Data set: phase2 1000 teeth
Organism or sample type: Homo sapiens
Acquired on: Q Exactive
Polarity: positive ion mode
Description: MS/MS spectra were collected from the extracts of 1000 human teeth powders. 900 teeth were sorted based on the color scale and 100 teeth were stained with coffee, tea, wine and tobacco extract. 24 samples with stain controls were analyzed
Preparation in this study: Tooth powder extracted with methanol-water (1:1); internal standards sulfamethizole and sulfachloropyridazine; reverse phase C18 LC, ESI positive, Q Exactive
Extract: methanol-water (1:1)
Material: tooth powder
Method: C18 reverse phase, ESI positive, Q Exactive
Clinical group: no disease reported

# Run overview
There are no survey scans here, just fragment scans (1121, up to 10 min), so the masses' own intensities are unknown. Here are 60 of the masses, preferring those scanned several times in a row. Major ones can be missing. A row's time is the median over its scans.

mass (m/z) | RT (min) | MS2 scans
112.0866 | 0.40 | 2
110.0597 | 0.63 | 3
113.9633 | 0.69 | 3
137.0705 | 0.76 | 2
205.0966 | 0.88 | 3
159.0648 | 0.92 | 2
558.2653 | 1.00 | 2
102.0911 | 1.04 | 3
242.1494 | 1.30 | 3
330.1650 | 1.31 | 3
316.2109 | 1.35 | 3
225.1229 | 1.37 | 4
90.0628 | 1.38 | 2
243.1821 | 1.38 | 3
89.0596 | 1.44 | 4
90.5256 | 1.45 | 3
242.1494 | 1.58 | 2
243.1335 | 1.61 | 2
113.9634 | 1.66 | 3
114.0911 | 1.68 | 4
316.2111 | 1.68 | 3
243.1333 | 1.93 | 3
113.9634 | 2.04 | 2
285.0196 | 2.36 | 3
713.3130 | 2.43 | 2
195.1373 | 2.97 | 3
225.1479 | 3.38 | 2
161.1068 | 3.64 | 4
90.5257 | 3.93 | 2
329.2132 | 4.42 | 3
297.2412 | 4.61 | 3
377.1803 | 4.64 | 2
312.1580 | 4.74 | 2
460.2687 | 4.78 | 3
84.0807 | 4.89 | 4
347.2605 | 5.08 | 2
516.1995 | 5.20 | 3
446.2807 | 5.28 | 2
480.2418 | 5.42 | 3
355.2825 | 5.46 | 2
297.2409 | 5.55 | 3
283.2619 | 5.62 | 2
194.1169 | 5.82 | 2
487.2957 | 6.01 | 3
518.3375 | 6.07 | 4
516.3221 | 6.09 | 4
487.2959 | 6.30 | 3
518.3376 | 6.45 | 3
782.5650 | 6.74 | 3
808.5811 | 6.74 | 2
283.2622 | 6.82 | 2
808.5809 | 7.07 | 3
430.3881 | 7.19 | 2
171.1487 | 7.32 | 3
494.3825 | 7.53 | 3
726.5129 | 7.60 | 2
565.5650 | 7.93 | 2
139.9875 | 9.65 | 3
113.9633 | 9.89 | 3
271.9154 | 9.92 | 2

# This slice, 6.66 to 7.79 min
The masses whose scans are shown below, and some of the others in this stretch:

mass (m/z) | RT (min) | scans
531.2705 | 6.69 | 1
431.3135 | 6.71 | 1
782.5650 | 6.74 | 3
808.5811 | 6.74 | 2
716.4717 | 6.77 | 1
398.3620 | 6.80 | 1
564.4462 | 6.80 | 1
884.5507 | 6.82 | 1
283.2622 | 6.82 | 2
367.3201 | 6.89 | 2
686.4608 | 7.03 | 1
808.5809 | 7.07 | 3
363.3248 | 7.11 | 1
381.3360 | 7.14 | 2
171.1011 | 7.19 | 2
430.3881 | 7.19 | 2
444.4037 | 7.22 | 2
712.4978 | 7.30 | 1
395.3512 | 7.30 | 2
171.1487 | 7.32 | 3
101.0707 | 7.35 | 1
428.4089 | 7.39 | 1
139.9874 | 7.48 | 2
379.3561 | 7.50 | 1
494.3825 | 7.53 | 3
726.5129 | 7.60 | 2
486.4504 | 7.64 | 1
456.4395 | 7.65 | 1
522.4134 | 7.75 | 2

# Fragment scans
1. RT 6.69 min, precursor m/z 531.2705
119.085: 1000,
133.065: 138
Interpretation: Likely formula C31H40O6 ([M+Na]+, ion C31H40NaO6+). This ion alone may not settle the call. Confidence 0.75.
Peak formulas, by exact mass:
  133.065 C9H9O+
  119.085 C9H11+

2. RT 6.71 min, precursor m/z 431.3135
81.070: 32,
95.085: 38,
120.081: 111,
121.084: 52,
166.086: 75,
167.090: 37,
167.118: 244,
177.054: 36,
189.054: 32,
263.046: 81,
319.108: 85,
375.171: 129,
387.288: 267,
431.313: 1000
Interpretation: By mass alone: 167.118 C9H15N2O+, 120.081 C8H10N+, 95.085 C7H11+, 81.070 C6H9+. Commonly read as 120.081 (phenylalanine immonium), though other structures fit.

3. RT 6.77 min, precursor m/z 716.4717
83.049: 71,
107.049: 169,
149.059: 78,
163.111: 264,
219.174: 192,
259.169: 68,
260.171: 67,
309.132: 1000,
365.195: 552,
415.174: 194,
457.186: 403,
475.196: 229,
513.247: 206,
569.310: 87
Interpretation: Likely formula C41H62O9 ([M+NH4]+, ion C41H66NO9+). Confidence 0.90.
Chance of each structure for C41H62O9 [M+NH4]+:
  CC(=O)OCC(CO)(COC(=O)CCc1cc(C(C)(C)C)c(O)c(C(C)(C)C)c1)COC(=O)CCc1cc(C(C)(C)C)c(O)c(C(C)(C)C)c1 (in silico) 18%
  not listed 82%
Peak formulas, by exact mass:
  475.196 C25H31O9+
  415.174 C23H27O7+
  365.195 C20H29O6+
  309.132 C16H21O6+
  259.169 C17H23O2+
  219.174 C15H23O+
  163.111 C11H15O+
  149.059 C9H9O2+
  107.049 C7H7O+
  83.049 C5H7O+

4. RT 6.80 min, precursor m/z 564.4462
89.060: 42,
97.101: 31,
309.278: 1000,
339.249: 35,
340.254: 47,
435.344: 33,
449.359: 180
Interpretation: Likely CCCCCCCCC=CCCCCCCCC(=O)OCCOCCOCCOCCOCCOCCO or a close isomer (C30H58O8, [M+NH4]+). Confidence 0.73. Class: Fatty Acyls.
Peak formulas, by exact mass:
  309.278 C20H37O2+

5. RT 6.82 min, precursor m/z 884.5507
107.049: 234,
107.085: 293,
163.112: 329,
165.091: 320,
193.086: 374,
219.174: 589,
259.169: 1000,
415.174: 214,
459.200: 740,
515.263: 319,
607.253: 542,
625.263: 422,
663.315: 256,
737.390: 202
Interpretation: Ion formula probably C50H78NO12+. Confidence 0.63.
Peak formulas, by exact mass:
  515.263 C29H39O8+
  459.200 C25H31O8+
  415.174 C23H27O7+
  259.169 C17H23O2+
  219.174 C15H23O+
  193.086 C11H13O3+
  165.091 C10H13O2+
  163.112 C11H15O+
  107.085 C8H11+
  107.049 C7H7O+

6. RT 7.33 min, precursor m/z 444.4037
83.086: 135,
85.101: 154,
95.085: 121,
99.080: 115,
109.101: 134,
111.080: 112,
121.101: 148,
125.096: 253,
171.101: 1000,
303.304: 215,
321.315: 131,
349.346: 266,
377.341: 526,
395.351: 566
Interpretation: Likely formula C26H50O4 ([M+NH4]+, ion C26H54NO4+). Confidence 0.98.
Peak formulas, by exact mass:
  395.351 C25H47O3+
  377.341 C25H45O2+
  349.346 C24H45O+
  171.101 C9H15O3+
  125.096 C8H13O+
  121.101 C9H13+
  111.080 C7H11O+
  109.101 C8H13+
  99.080 C6H11O+
  95.085 C7H11+
  85.101 C6H13+
  83.086 C6H11+

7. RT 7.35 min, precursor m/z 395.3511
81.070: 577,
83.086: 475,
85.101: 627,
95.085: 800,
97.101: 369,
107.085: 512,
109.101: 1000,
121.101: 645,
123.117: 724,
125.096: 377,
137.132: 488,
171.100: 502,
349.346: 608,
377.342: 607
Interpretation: Composition C25H47O3+; not identified further. Confidence 0.96.
Peak formulas, by exact mass:
  377.342 C25H45O2+ (loss of H2O)
  349.346 C24H45O+ (loss of CH2O2)
  171.100 C9H15O3+
  137.132 C10H17+
  125.096 C8H13O+
  123.117 C9H15+
  121.101 C9H13+
  109.101 C8H13+
  107.085 C8H11+
  97.101 C7H13+
  95.085 C7H11+
  85.101 C6H13+
  83.086 C6H11+
  81.070 C6H9+

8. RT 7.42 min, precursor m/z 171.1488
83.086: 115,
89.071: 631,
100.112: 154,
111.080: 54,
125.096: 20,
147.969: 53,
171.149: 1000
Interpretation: Likely formula C9H18N2O ([M+H]+, ion C9H19N2O+). Confidence 0.97.
Chance of each structure for C9H18N2O [M+H]+:
  1-Cyclohexyl-3-ethylurea, CCNC(=O)NC1CCCCC1 24%
  2-amino-N-cyclohexylpropanamide, CC(N)C(=O)NC1CCCCC1 7%
  not listed 69%
Peak formulas, by exact mass:
  171.149 precursor
  111.080 C7H11O+ (loss of C2H8N2)
  100.112 C6H14N+ (loss of C3H5NO)
  89.071 C3H9N2O+ (loss of C6H10)
  83.086 C6H11+ (loss of C3H8N2O)

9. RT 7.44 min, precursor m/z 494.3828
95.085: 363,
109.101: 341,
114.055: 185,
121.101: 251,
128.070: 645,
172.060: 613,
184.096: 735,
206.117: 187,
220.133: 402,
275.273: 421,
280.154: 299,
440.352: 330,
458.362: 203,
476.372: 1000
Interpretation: Likely formula C29H51NO5 ([M+H]+, ion C29H52NO5+). Confidence 0.85.
Peak formulas, by exact mass:
  476.372 C29H50NO4+ (loss of H2O)
  458.362 C29H48NO3+ (loss of 2 H2O)
  440.352 C29H46NO2+ (loss of 3 H2O)
  280.154 C15H22NO4+
  275.273 C20H35+
  220.133 C13H18NO2+
  206.117 C12H16NO2+
  184.096 C9H14NO3+
  172.060 C7H10NO4+
  128.070 C6H10NO2+
  121.101 C9H13+
  114.055 C5H8NO2+
  109.101 C8H13+
  95.085 C7H11+

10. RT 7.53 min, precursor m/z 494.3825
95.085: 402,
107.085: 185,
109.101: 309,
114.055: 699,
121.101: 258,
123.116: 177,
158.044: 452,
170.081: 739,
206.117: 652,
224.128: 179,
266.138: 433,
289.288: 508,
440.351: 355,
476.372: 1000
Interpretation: Likely formula C29H51NO5 ([M+H]+, ion C29H52NO5+). Confidence 0.86.
Peak formulas, by exact mass:
  476.372 C29H50NO4+ (loss of H2O)
  440.351 C29H46NO2+ (loss of 3 H2O)
  289.288 C21H37+
  266.138 C14H20NO4+
  224.128 C12H18NO3+
  206.117 C12H16NO2+
  170.081 C8H12NO3+
  158.044 C6H8NO4+
  123.116 C9H15+
  121.101 C9H13+
  114.055 C5H8NO2+
  109.101 C8H13+
  107.085 C8H11+
  95.085 C7H11+

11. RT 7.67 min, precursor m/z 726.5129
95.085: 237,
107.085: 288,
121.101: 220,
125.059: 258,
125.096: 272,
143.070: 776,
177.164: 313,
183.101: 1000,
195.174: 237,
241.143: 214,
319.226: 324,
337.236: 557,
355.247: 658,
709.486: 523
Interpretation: Composition C40H72NO10+; not identified further. Confidence 0.98.
Peak formulas, by exact mass:
  709.486 C40H69O10+ (loss of NH3)
  355.247 C20H35O5+
  337.236 C20H33O4+
  319.226 C20H31O3+
  241.143 C13H21O4+
  195.174 C13H23O+
  183.101 C10H15O3+
  177.164 C13H21+
  143.070 C7H11O3+
  125.096 C8H13O+
  125.059 C7H9O2+
  121.101 C9H13+
  107.085 C8H11+
  95.085 C7H11+

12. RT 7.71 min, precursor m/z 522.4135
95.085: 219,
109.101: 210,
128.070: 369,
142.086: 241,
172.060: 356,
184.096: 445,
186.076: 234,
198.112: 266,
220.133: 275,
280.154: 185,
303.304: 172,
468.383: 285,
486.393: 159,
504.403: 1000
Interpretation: Likely formula C31H55NO5 ([M+H]+, ion C31H56NO5+). Confidence 0.87.
Peak formulas, by exact mass:
  504.403 C31H54NO4+ (loss of H2O)
  486.393 C31H52NO3+ (loss of 2 H2O)
  468.383 C31H50NO2+ (loss of 3 H2O)
  303.304 C22H39+
  280.154 C15H22NO4+
  220.133 C13H18NO2+
  198.112 C10H16NO3+
  186.076 C8H12NO4+
  184.096 C9H14NO3+
  172.060 C7H10NO4+
  142.086 C7H12NO2+
  128.070 C6H10NO2+
  109.101 C8H13+
  95.085 C7H11+

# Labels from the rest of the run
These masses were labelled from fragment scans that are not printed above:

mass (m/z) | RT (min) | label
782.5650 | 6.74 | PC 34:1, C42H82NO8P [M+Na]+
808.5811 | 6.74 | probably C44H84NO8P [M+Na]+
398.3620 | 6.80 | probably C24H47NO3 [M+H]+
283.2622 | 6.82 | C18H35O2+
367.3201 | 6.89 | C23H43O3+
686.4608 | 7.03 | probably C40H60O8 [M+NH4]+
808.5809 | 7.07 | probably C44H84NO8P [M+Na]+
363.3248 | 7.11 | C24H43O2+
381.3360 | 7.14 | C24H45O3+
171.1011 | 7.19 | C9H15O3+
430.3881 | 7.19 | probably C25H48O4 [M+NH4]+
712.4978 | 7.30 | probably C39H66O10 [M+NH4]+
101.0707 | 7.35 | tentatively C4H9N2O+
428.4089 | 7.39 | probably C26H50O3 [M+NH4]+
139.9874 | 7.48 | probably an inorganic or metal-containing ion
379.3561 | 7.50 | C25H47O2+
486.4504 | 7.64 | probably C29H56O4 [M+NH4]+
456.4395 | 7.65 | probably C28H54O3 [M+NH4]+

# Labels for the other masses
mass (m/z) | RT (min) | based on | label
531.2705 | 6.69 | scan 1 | probably C31H40O6 [M+Na]+
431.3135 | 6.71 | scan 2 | unknown
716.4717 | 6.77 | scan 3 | probably C41H62O9 [M+NH4]+
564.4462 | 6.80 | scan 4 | likely CCCCCCCCC=CCCCCCCCC(=O)OCCOCCOCCOCCOCCOCCO or an isomer, C30H58O8 [M+NH4]+, usually a lab contaminant
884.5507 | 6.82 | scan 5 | tentatively C50H78NO12+
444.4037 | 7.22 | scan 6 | probably C26H50O4 [M+NH4]+
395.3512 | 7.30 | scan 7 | C25H47O3+
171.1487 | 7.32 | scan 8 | probably C9H18N2O [M+H]+
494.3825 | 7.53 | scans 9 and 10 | probably C29H51NO5 [M+H]+
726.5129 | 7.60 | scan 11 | C40H72NO10+
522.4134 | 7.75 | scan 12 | probably C31H55NO5 [M+H]+